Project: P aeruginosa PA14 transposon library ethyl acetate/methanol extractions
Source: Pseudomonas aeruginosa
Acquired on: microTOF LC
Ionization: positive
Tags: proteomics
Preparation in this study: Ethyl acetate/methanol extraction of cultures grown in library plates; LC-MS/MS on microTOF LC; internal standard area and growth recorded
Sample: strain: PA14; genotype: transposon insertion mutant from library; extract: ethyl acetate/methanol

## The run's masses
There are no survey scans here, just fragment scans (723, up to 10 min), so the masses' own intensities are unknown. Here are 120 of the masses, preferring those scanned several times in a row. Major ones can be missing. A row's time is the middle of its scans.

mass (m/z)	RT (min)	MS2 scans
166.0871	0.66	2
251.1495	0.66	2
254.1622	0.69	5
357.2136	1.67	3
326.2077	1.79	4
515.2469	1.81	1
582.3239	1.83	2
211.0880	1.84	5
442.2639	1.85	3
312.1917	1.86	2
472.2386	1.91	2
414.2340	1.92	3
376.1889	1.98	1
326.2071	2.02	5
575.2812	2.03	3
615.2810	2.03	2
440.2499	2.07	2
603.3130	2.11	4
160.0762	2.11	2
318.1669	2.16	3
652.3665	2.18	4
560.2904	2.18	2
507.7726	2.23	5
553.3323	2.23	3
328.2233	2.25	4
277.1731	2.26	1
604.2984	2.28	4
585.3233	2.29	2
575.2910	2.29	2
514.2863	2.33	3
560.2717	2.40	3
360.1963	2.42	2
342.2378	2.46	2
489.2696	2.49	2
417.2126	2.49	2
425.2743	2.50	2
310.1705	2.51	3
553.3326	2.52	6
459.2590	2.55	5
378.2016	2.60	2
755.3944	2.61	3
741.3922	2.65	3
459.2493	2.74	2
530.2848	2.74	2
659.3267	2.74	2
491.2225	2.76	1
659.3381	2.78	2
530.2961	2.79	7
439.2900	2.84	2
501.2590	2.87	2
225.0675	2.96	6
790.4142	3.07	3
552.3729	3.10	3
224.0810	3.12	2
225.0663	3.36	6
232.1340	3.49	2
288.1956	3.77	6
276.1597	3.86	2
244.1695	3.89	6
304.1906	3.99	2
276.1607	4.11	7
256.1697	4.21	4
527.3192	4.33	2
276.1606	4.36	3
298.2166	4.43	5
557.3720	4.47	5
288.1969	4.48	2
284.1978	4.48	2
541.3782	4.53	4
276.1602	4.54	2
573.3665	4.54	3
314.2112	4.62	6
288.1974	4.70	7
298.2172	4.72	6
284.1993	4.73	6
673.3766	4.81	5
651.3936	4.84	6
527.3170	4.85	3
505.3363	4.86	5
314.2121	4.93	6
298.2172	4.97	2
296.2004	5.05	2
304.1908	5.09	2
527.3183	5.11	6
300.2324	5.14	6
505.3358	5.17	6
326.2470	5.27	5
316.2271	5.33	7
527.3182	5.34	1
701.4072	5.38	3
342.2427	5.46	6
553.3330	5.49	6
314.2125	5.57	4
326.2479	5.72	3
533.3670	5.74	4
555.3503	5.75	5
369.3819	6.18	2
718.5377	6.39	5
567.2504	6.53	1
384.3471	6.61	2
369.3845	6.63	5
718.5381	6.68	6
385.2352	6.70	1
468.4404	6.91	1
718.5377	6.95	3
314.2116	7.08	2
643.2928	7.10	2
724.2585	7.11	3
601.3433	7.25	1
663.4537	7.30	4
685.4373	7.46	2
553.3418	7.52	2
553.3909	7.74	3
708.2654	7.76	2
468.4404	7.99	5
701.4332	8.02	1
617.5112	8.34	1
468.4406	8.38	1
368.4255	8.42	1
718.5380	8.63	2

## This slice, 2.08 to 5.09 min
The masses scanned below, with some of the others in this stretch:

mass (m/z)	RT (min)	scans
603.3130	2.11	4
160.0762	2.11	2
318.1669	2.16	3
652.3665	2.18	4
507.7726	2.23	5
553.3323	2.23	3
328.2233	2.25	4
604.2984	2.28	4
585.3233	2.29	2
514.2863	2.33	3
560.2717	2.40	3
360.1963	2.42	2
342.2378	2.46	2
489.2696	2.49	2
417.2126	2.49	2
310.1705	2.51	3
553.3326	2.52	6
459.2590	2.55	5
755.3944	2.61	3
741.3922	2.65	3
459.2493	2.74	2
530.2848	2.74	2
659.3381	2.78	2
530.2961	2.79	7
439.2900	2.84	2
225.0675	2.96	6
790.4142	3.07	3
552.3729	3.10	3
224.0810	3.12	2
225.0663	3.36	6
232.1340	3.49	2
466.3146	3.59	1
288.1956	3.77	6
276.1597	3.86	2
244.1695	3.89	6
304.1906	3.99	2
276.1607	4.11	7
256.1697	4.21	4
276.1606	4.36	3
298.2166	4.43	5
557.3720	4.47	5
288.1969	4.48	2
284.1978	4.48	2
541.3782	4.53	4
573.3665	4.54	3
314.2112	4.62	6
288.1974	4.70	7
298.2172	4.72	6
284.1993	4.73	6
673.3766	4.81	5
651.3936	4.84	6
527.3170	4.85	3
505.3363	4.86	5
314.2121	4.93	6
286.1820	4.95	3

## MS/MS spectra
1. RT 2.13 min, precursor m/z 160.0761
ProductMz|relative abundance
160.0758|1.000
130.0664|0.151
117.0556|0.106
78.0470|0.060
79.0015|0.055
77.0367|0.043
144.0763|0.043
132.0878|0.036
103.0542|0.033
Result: Ion C10H10NO+, likely [M+H]+ of C10H9NO; structure open.
Assigned peaks: 77.0367: C6H5+ (C4H5NO lost); 103.0542: C8H7+ (C2H3NO lost); 130.0664: C9H8N+ (CH2O lost); 160.0758: C10H10NO+ (precursor)
Chance of each structure for C10H9NO [M+H]+: 0.44 quinolin-4-ylmethanol, OCc1ccnc2ccccc12; 0.08 5,6-dihydrocyclohepta[c]pyridin-7-one, O=C1C=Cc2cnccc2CC1; 0.48 something else

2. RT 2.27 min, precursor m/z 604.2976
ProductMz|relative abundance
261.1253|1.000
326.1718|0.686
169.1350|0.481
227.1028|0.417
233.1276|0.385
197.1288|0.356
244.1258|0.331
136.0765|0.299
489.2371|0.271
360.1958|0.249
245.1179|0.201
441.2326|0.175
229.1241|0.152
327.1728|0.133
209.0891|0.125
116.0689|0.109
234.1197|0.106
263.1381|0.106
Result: Ion C29H42N5O9+, likely [M+H]+ of C29H41N5O9; structure open. Class: Polypeptides.
Assigned peaks: 136.0765: C8H10NO+; 169.1350: C9H17N2O+; 197.1288: C10H17N2O2+; 209.0891: C5H13N4O5+; 227.1028: C10H15N2O4+; 229.1241: C15H17O2+; 233.1276: C13H17N2O2+; 234.1197: C7H16N5O4+; 244.1258: C5H18N5O6+; 245.1179: C15H17O3+; 263.1381: C14H19N2O3+; 489.2371: C24H33N4O7+ (C5H9NO2 lost)
Chance of each structure for C29H41N5O9 [M+H]+: 0.52 beta-casochemotide-1, CC(C)C(NC(=O)C1CCCN1C(=O)C(N)Cc1ccc(O)cc1)C(=O)NC(CCC(=O)O)C(=O)N1CCCC1C(=O)O; 0.48 something else

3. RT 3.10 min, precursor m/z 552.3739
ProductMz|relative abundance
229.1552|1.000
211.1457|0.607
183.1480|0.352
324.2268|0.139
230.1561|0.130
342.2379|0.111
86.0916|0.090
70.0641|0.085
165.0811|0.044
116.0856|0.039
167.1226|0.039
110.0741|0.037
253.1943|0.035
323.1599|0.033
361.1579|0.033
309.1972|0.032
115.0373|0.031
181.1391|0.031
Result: Ion C28H50N5O6+, likely [M+H]+ of C28H49N5O6; structure open.
Assigned peaks: 70.0641: C4H8N+; 183.1480: C10H19N2O+; 229.1552: C11H21N2O3+
Chance of each structure for C28H49N5O6 [M+H]+: 0.33 CC(C)CC(N)C(=O)N1CCCC1C(=O)NC(CC(C)C)C(=O)N1CCCC1C(=O)NC(CC(C)C)C(=O)O; 0.10 CCC(C)C(N)C(=O)N1CCCC1C(=O)NC(C(=O)N1CCCC1C(=O)NC(C(=O)O)C(C)CC)C(C)CC (in silico); 0.57 something else

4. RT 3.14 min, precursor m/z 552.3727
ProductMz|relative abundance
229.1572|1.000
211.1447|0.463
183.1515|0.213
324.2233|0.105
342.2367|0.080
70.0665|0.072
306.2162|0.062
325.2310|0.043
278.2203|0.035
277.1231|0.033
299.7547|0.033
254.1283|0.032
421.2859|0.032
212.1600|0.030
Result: Ion C28H50N5O6+, likely [M+H]+ of C28H49N5O6; structure open.
Assigned peaks: 70.0665: C4H8N+; 211.1447: C11H19N2O2+; 324.2233: C12H30N5O5+; 325.2310: C14H33N2O6+
Chance of each structure for C28H49N5O6 [M+H]+: 0.33 CC(C)CC(N)C(=O)N1CCCC1C(=O)NC(CC(C)C)C(=O)N1CCCC1C(=O)NC(CC(C)C)C(=O)O; 0.10 CCC(C)C(N)C(=O)N1CCCC1C(=O)NC(C(=O)N1CCCC1C(=O)NC(C(=O)O)C(C)CC)C(C)CC (in silico); 0.57 something else

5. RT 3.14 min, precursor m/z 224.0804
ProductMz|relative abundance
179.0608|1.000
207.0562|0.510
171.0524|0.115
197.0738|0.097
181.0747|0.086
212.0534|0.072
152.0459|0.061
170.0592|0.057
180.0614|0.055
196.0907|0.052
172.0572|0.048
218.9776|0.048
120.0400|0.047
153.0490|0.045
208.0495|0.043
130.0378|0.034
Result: Best structure, with high confidence: phenazine-1-carboxamide, NC(=O)c1cccc2nc3ccccc3nc12 (C13H9N3O, [M+H]+). Class: Diazanaphthalenes.
Assigned peaks: 170.0592: C11H8NO+ (C2H2N2 lost); 179.0608: C12H7N2+ (CH3NO lost); 181.0747: C12H9N2+ (HNCO lost); 207.0562: C13H7N2O+ (NH3 lost)
Chance of each structure for C13H9N3O [M+H]+: 0.92 phenazine-1-carboxamide, NC(=O)c1cccc2nc3ccccc3nc12; 0.08 something else

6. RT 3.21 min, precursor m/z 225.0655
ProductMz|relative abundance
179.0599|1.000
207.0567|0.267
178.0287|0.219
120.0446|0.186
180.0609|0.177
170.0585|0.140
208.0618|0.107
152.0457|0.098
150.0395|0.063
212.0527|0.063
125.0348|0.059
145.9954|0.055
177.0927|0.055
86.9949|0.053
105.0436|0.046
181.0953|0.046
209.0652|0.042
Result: Best structure, with high confidence: phenazine-1-carboxylic acid, O=C(O)c1cccc2nc3ccccc3nc12 (C13H8N2O2, [M+H]+). Class: Diazanaphthalenes.
Assigned peaks: 105.0436: C6H5N2+ (C7H4O2 lost); 120.0446: C7H6NO+ (C6H3NO lost); 125.0348: C5H5N2O2+ (C8H4 lost); 170.0585: C11H8NO+ (C2HNO lost); 179.0599: C12H7N2+ (CH2O2 lost); 207.0567: C13H7N2O+ (H2O lost)
Chance of each structure for C13H8N2O2 [M+H]+: 0.94 phenazine-1-carboxylic acid, O=C(O)c1cccc2nc3ccccc3nc12; 0.06 something else

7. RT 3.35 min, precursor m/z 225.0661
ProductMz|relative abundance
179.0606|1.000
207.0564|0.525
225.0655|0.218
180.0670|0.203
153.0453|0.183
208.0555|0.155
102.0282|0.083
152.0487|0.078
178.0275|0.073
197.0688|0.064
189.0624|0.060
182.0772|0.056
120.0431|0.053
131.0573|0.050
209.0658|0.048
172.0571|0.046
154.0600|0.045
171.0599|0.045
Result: Best structure, with high confidence: phenazine-1-carboxylic acid, O=C(O)c1cccc2nc3ccccc3nc12 (C13H8N2O2, [M+H]+). Class: Diazanaphthalenes.
Assigned peaks: 120.0431: C7H6NO+ (C6H3NO lost); 152.0487: C11H6N+ (C2H3NO2 lost); 179.0606: C12H7N2+ (CH2O2 lost); 197.0688: C12H9N2O+ (CO lost); 207.0564: C13H7N2O+ (H2O lost); 225.0655: C13H9N2O2+ (precursor)
Chance of each structure for C13H8N2O2 [M+H]+: 0.93 phenazine-1-carboxylic acid, O=C(O)c1cccc2nc3ccccc3nc12; 0.07 something else

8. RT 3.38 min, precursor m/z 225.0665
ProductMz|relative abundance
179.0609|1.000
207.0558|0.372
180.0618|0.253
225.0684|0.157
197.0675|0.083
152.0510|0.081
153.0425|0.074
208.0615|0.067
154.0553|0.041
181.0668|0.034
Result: Best structure, with high confidence: phenazine-1-carboxylic acid, O=C(O)c1cccc2nc3ccccc3nc12 (C13H8N2O2, [M+H]+). Class: Diazanaphthalenes.
Assigned peaks: 152.0510: C11H6N+ (C2H3NO2 lost); 179.0609: C12H7N2+ (CH2O2 lost); 207.0558: C13H7N2O+ (H2O lost); 225.0684: C13H9N2O2+ (precursor)
Chance of each structure for C13H8N2O2 [M+H]+: 0.94 phenazine-1-carboxylic acid, O=C(O)c1cccc2nc3ccccc3nc12; 0.06 something else

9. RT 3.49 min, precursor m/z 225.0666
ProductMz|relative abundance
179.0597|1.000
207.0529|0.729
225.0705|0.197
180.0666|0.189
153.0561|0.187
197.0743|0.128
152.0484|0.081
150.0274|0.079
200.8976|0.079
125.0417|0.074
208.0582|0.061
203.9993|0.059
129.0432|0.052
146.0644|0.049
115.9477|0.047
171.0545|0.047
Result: Best structure, with high confidence: phenazine-1-carboxylic acid, O=C(O)c1cccc2nc3ccccc3nc12 (C13H8N2O2, [M+H]+). Class: Diazanaphthalenes.
Assigned peaks: 129.0432: C8H5N2+ (C5H4O2 lost); 152.0484: C11H6N+ (C2H3NO2 lost); 171.0545: C10H7N2O+ (C3H2O lost); 179.0597: C12H7N2+ (CH2O2 lost); 207.0529: C13H7N2O+ (H2O lost)
Chance of each structure for C13H8N2O2 [M+H]+: 0.93 phenazine-1-carboxylic acid, O=C(O)c1cccc2nc3ccccc3nc12; 0.07 something else

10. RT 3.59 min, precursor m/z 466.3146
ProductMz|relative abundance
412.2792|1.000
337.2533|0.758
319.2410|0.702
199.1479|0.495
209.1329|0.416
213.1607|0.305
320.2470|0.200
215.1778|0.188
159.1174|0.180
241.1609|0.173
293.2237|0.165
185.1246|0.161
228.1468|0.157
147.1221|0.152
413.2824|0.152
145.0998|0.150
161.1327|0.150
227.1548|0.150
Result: glycocholic acid, CC(CCC(=O)NCC(=O)O)C1CCC2C3C(O)CC4CC(O)CCC4(C)C3CC(O)C12C or a close isomer (C26H43NO6, [M+H]+). Class: Steroids and steroid derivatives.
Assigned peaks: 145.0998: C11H13+; 159.1174: C12H15+; 161.1327: C12H17+; 199.1479: C15H19+; 209.1329: C16H17+; 215.1778: C16H23+; 241.1609: C17H21O+; 319.2410: C24H31+; 337.2533: C24H33O+
Chance of each structure for C26H43NO6 [M+H]+: 0.46 glycocholic acid, CC(CCC(=O)NCC(=O)O)C1CCC2C3C(O)CC4CC(O)CCC4(C)C3CC(O)C12C; 0.09 CC(CCC(=O)NCC(=O)O)C1CCC2C3(O)CCC4CC(O)CCC4(C)C3CC(O)C12C; 0.45 something else

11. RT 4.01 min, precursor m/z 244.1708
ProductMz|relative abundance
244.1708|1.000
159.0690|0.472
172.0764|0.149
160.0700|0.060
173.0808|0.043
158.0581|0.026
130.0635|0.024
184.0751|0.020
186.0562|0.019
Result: Best structure, with high confidence: HHQ, CCCCCCCc1cc(=O)c2ccccc2[nH]1 (C16H21NO, [M+H]+). Class: Quinolines and derivatives.
Assigned peaks: 130.0635: C9H8N+ (C7H14O lost); 158.0581: C10H8NO+ from *Cc1cc(=O)c2ccccc2[nH]1; 172.0764: C11H10NO+ from *CCc1cc(=O)c2ccccc2[nH]1; 244.1708: C16H22NO+ (precursor)
Chance of each structure for C16H21NO [M+H]+: 0.99 HHQ, CCCCCCCc1cc(=O)c2ccccc2[nH]1; 0.01 something else

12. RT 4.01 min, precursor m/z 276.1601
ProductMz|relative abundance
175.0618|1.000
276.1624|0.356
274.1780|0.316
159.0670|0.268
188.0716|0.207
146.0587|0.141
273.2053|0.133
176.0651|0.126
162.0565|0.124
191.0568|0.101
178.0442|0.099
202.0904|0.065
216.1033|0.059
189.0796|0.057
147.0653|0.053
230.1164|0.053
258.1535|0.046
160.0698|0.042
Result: Composition C16H22NO3+; not identified further. Class: Quinolines and derivatives.
Assigned peaks: 146.0587: C9H8NO+ (C7H14O2 lost); 162.0565: C9H8NO2+ (C7H14O lost); 188.0716: C11H10NO2+ (C5H12O lost); 216.1033: C13H14NO2+ (C3H8O lost); 230.1164: C14H16NO2+ (C2H6O lost); 276.1624: C16H22NO3+ (precursor)

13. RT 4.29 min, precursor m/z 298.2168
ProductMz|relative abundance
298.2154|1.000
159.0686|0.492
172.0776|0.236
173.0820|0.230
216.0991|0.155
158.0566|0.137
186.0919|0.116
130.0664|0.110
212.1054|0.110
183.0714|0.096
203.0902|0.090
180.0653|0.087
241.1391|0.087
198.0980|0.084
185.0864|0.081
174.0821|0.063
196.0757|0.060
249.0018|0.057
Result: Ion C20H28NO+, likely [M+H]+ of C20H27NO; structure open. Class: Quinolines and derivatives.
Assigned peaks: 130.0664: C9H8N+ (C11H20O lost); 172.0776: C11H10NO+ (C9H18 lost); 186.0919: C12H12NO+ (C8H16 lost); 212.1054: C14H14NO+ (C6H14 lost); 298.2154: C20H28NO+ (precursor)
Chance of each structure for C20H27NO [M+H]+: 0.13 3-ethyl-2-non-2-enyl-1H-quinolin-4-one, CCCCCCC=CCc1[nH]c2ccccc2c(=O)c1CC; 0.07 3-ethyl-2-non-1-enyl-1H-quinolin-4-one, CCCCCCCC=Cc1[nH]c2ccccc2c(=O)c1CC; 0.06 2-undec-3-enyl-1H-quinolin-4-one, CCCCCCCC=CCCc1cc(=O)c2ccccc2[nH]1; 0.04 2-[(Z)-undec-4-enyl]-1H-quinolin-4-one, CCCCCCC=CCCCc1cc(=O)c2ccccc2[nH]1; 0.70 something else

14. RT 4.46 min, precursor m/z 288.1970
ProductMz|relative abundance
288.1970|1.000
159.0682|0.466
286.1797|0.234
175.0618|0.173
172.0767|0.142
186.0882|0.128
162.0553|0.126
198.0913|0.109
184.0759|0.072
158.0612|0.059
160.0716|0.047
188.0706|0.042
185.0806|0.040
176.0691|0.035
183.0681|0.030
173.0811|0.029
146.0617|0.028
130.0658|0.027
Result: Composition C18H26NO2+; not identified further. Class: Quinolines and derivatives.
Assigned peaks: 130.0658: C9H8N+ (C9H18O2 lost); 146.0617: C9H8NO+ (C9H18O lost); 158.0612: C10H8NO+ (C8H18O lost); 162.0553: C9H8NO2+ (C9H18 lost); 172.0767: C11H10NO+ (C7H16O lost); 176.0691: C10H10NO2+ (C8H16 lost); 188.0706: C11H10NO2+ (C7H16 lost); 288.1970: C18H26NO2+ (precursor)

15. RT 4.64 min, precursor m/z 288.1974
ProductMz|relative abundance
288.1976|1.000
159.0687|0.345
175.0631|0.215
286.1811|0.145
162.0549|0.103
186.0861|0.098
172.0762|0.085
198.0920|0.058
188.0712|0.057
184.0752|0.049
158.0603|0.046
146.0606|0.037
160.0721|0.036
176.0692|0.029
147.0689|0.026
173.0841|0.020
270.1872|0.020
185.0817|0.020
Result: Composition C18H26NO2+; not identified further. Class: Quinolines and derivatives.
Assigned peaks: 146.0606: C9H8NO+ (C9H18O lost); 158.0603: C10H8NO+ (C8H18O lost); 162.0549: C9H8NO2+ (C9H18 lost); 172.0762: C11H10NO+ (C7H16O lost); 188.0712: C11H10NO2+ (C7H16 lost); 270.1872: C18H24NO+ (H2O lost); 288.1976: C18H26NO2+ (precursor)

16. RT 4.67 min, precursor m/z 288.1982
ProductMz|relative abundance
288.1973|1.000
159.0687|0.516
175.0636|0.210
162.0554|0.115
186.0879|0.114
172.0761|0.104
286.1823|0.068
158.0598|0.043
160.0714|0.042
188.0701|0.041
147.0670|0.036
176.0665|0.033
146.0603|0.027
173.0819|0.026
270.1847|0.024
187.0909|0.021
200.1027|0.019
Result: Composition C18H26NO2+; not identified further. Class: Quinolines and derivatives.
Assigned peaks: 146.0603: C9H8NO+ (C9H18O lost); 158.0598: C10H8NO+ (C8H18O lost); 162.0554: C9H8NO2+ (C9H18 lost); 172.0761: C11H10NO+ (C7H16O lost); 188.0701: C11H10NO2+ (C7H16 lost); 270.1847: C18H24NO+ (H2O lost); 288.1973: C18H26NO2+ (precursor)

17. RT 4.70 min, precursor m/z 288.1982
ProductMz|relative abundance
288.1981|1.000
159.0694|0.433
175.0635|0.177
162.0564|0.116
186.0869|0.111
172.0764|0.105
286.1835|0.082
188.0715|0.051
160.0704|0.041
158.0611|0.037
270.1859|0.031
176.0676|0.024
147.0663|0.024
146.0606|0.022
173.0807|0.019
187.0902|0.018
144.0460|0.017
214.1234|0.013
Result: Composition C18H26NO2+; not identified further. Class: Quinolines and derivatives.
Assigned peaks: 146.0606: C9H8NO+ (C9H18O lost); 158.0611: C10H8NO+ (C8H18O lost); 162.0564: C9H8NO2+ (C9H18 lost); 172.0764: C11H10NO+ (C7H16O lost); 188.0715: C11H10NO2+ (C7H16 lost); 270.1859: C18H24NO+ (H2O lost); 288.1981: C18H26NO2+ (precursor)

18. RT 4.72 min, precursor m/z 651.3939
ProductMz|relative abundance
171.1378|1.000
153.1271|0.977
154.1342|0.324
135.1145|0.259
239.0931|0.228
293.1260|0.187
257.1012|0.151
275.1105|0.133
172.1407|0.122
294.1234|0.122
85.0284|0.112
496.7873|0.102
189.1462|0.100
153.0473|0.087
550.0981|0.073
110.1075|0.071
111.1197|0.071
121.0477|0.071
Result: Ion C32H59O13+, likely [M+H]+ of C32H58O13; structure open. Class: Fatty Acyls.
Assigned peaks: 85.0284: C4H5O2+; 121.0477: C4H9O4+; 153.1271: C10H17O+; 171.1378: C10H19O2+; 189.1462: C10H21O3+; 239.0931: C12H15O5+; 257.1012: C12H17O6+; 275.1105: C12H19O7+; 293.1260: C12H21O8+
Chance of each structure for C32H58O13 [M+H]+: 0.49 Rha-Rha-C10-C10, CCCCCCCC(CC(=O)O)OC(=O)CC(CCCCCCC)OC1OC(C)C(O)C(O)C1OC1OC(C)C(O)C(O)C1O; 0.10 CCCCCCCC(CC(=O)O)OC(=O)CC(CCCCCCC)OC1OC(C)C(O)C(OC2OC(C)C(O)C(O)C2O)C1O; 0.41 something else

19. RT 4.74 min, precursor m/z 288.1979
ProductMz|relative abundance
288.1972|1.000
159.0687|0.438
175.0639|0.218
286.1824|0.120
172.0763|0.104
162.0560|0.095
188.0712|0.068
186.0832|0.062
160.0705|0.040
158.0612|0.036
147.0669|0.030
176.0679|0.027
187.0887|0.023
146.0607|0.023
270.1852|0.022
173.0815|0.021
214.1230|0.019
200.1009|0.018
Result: Composition C18H26NO2+; not identified further. Class: Quinolines and derivatives.
Assigned peaks: 146.0607: C9H8NO+ (C9H18O lost); 158.0612: C10H8NO+ (C8H18O lost); 162.0560: C9H8NO2+ (C9H18 lost); 172.0763: C11H10NO+ (C7H16O lost); 188.0712: C11H10NO2+ (C7H16 lost); 214.1230: C14H16NO+ (C4H10O lost); 270.1852: C18H24NO+ (H2O lost); 288.1972: C18H26NO2+ (precursor)

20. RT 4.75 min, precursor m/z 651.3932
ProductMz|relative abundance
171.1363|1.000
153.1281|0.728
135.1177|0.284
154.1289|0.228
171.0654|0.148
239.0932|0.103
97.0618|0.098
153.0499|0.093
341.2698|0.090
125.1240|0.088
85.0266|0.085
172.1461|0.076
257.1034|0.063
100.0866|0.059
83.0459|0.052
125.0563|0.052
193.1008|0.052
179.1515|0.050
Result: Ion C32H59O13+, likely [M+H]+ of C32H58O13; structure open. Class: Fatty Acyls.
Assigned peaks: 85.0266: C4H5O2+; 135.1177: C10H15+; 153.1281: C10H17O+; 171.0654: C8H11O4+; 171.1363: C10H19O2+; 193.1008: C15H13+; 239.0932: C12H15O5+; 257.1034: C12H17O6+; 341.2698: C20H37O4+
Chance of each structure for C32H58O13 [M+H]+: 0.49 Rha-Rha-C10-C10, CCCCCCCC(CC(=O)O)OC(=O)CC(CCCCCCC)OC1OC(C)C(O)C(O)C1OC1OC(C)C(O)C(O)C1O; 0.10 CCCCCCCC(CC(=O)O)OC(=O)CC(CCCCCCC)OC1OC(C)C(O)C(OC2OC(C)C(O)C(O)C2O)C1O; 0.41 something else

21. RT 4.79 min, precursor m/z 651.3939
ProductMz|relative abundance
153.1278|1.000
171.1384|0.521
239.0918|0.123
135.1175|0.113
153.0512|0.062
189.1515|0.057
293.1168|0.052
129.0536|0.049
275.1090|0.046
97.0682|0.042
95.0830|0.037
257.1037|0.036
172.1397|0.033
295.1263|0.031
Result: Composition C32H59O13+; not identified further. Class: Fatty Acyls.
Assigned peaks: 129.0536: C6H9O3+; 135.1175: C10H15+; 153.1278: C10H17O+; 171.1384: C10H19O2+; 239.0918: C12H15O5+; 275.1090: C19H15O2+; 293.1168: C19H17O3+

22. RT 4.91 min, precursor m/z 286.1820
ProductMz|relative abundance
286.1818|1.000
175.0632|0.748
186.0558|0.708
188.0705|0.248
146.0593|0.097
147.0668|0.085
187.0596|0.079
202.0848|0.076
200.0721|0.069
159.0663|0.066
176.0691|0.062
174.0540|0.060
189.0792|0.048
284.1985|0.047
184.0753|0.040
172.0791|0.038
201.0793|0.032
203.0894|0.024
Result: Ion C18H24NO2+, likely [M+H]+ of C18H23NO2; structure open. Class: Quinolines and derivatives.
Assigned peaks: 146.0593: C9H8NO+ (C9H16O lost); 174.0540: C10H8NO2+ (C8H16 lost); 184.0753: C12H10NO+ (C6H14O lost); 186.0558: C11H8NO2+ (C7H16 lost); 188.0705: C11H10NO2+ (C7H14 lost); 200.0721: C12H10NO2+ (C6H14 lost); 202.0848: C12H12NO2+ (C6H12 lost); 286.1818: C18H24NO2+ (precursor)

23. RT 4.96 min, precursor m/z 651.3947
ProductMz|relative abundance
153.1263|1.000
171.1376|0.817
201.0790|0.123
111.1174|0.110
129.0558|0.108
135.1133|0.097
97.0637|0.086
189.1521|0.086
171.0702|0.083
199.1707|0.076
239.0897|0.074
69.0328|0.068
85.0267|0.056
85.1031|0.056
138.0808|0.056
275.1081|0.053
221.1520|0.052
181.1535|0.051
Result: Ion C32H59O13+, likely [M+H]+ of C32H58O13; structure open. Class: Fatty Acyls.
Assigned peaks: 69.0328: C4H5O+; 85.0267: C4H5O2+; 97.0637: C6H9O+; 111.1174: C8H15+; 129.0558: C6H9O3+; 153.1263: C10H17O+; 171.1376: C10H19O2+; 199.1707: C12H23O2+; 221.1520: C14H21O2+; 239.0897: C12H15O5+; 275.1081: C19H15O2+
Chance of each structure for C32H58O13 [M+H]+: 0.49 Rha-Rha-C10-C10, CCCCCCCC(CC(=O)O)OC(=O)CC(CCCCCCC)OC1OC(C)C(O)C(O)C1OC1OC(C)C(O)C(O)C1O; 0.10 CCCCCCCC(CC(=O)O)OC(=O)CC(CCCCCCC)OC1OC(C)C(O)C(OC2OC(C)C(O)C(O)C2O)C1O; 0.41 something else

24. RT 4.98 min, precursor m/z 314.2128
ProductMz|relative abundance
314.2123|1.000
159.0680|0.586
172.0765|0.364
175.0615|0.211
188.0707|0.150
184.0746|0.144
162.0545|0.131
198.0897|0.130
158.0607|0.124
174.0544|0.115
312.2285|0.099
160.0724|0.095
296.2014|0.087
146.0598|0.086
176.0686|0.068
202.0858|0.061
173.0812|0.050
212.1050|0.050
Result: Ion C20H28NO2+, likely [M+H]+ of C20H27NO2; structure open. Class: Quinolines and derivatives.
Assigned peaks: 146.0598: C9H8NO+ (C11H20O lost); 158.0607: C10H8NO+ (C10H20O lost); 162.0545: C9H8NO2+ (C11H20 lost); 172.0765: C11H10NO+ (C9H18O lost); 174.0544: C10H8NO2+ (C10H20 lost); 176.0686: C10H10NO2+ (C10H18 lost); 188.0707: C11H10NO2+ (C9H18 lost); 198.0897: C13H12NO+ (C7H16O lost); 202.0858: C12H12NO2+ (C8H16 lost); 212.1050: C14H14NO+ (C6H14O lost); 296.2014: C20H26NO+ (H2O lost); 314.2123: C20H28NO2+ (precursor)

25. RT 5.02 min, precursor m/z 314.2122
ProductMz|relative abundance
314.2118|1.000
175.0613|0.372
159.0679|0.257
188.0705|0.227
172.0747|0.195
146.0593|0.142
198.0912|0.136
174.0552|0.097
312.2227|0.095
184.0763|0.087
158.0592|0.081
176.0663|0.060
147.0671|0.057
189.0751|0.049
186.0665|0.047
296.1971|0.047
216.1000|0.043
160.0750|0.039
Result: Ion C20H28NO2+, likely [M+H]+ of C20H27NO2; structure open. Class: Quinolines and derivatives.
Assigned peaks: 146.0593: C9H8NO+ (C11H20O lost); 158.0592: C10H8NO+ (C10H20O lost); 160.0750: C10H10NO+ (C10H18O lost); 172.0747: C11H10NO+ (C9H18O lost); 174.0552: C10H8NO2+ (C10H20 lost); 184.0763: C12H10NO+ (C8H18O lost); 188.0705: C11H10NO2+ (C9H18 lost); 198.0912: C13H12NO+ (C7H16O lost); 216.1000: C13H14NO2+ (C7H14 lost); 314.2118: C20H28NO2+ (precursor)

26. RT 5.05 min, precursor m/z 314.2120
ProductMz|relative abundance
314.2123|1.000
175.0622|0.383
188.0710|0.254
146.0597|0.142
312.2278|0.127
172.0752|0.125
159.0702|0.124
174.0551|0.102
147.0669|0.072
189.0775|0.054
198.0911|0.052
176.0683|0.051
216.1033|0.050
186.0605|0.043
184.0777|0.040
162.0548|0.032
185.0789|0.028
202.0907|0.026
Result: Ion C20H28NO2+, likely [M+H]+ of C20H27NO2; structure open. Class: Quinolines and derivatives.
Assigned peaks: 146.0597: C9H8NO+ (C11H20O lost); 162.0548: C9H8NO2+ (C11H20 lost); 172.0752: C11H10NO+ (C9H18O lost); 174.0551: C10H8NO2+ (C10H20 lost); 184.0777: C12H10NO+ (C8H18O lost); 188.0710: C11H10NO2+ (C9H18 lost); 198.0911: C13H12NO+ (C7H16O lost); 216.1033: C13H14NO2+ (C7H14 lost); 314.2123: C20H28NO2+ (precursor)

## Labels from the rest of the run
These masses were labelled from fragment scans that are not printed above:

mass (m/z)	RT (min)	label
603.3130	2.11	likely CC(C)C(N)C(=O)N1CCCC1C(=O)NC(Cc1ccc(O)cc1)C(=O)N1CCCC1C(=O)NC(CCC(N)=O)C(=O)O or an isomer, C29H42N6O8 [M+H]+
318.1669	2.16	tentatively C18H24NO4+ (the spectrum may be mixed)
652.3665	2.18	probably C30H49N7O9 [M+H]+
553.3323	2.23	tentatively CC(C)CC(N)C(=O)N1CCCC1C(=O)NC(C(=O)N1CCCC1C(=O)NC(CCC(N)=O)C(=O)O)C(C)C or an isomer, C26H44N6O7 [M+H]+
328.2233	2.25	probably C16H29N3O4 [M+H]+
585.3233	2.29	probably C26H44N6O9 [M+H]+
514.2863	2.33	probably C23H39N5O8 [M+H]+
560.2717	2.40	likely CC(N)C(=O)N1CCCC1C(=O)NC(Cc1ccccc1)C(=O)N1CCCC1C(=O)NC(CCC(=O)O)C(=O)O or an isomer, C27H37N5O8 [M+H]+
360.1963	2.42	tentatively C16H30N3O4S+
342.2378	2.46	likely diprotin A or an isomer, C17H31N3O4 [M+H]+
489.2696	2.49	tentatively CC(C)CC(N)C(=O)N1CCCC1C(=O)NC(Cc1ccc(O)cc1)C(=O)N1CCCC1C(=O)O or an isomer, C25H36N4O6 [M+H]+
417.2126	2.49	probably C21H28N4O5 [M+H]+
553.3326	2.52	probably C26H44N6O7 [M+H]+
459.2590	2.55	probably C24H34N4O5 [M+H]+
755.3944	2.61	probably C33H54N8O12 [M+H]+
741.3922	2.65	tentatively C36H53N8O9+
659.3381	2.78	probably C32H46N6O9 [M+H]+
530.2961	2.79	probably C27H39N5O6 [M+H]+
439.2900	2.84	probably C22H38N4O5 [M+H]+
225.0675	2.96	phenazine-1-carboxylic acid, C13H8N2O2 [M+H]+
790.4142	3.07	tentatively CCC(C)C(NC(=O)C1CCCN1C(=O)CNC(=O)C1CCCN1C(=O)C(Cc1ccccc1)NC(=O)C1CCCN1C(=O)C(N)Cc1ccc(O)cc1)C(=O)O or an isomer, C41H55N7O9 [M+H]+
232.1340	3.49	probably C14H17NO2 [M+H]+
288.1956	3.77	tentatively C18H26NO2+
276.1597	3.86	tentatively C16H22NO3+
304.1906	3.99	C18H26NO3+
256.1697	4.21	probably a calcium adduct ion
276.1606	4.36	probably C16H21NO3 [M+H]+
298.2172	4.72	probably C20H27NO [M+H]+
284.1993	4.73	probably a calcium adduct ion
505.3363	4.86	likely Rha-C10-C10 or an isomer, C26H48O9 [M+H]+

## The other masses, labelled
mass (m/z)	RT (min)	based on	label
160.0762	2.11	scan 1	probably C10H9NO [M+H]+
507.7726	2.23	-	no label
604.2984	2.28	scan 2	probably C29H41N5O9 [M+H]+
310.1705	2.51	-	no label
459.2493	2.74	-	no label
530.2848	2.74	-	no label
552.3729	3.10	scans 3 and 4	probably C28H49N5O6 [M+H]+
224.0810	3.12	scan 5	phenazine-1-carboxamide, C13H9N3O [M+H]+
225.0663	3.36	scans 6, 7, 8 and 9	phenazine-1-carboxylic acid, C13H8N2O2 [M+H]+
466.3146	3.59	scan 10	glycocholic acid or an isomer, C26H43NO6 [M+H]+
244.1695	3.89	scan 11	HHQ, C16H21NO [M+H]+
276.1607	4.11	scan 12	C16H22NO3+
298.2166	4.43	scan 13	probably C20H27NO [M+H]+
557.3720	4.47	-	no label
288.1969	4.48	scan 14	C18H26NO2+
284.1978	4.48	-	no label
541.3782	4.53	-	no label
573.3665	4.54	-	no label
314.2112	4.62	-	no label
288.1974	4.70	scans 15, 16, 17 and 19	C18H26NO2+
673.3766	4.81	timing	probably [M+Na]+ of the molecule that gives 651.3936 (C32H58O13)
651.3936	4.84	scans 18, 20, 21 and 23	probably C32H58O13 [M+H]+
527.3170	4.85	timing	probably [M+Na]+ of the molecule that gives 505.3363 (likely Rha-C10-C10 or an isomer)
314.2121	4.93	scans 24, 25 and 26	probably C20H27NO2 [M+H]+
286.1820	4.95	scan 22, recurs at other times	probably C18H23NO2 [M+H]+ (perhaps background, or a peak's tail)

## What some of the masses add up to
- At 4.84 min, 2 masses probably come from one molecule, C32H58O13: 651.3936 [M+H]+ and 673.3766 [M+Na]+.
- At 4.86 min, 2 masses probably come from one molecule, likely Rha-C10-C10 or an isomer (C26H48O9): 505.3363 [M+H]+ and 527.3170 [M+Na]+.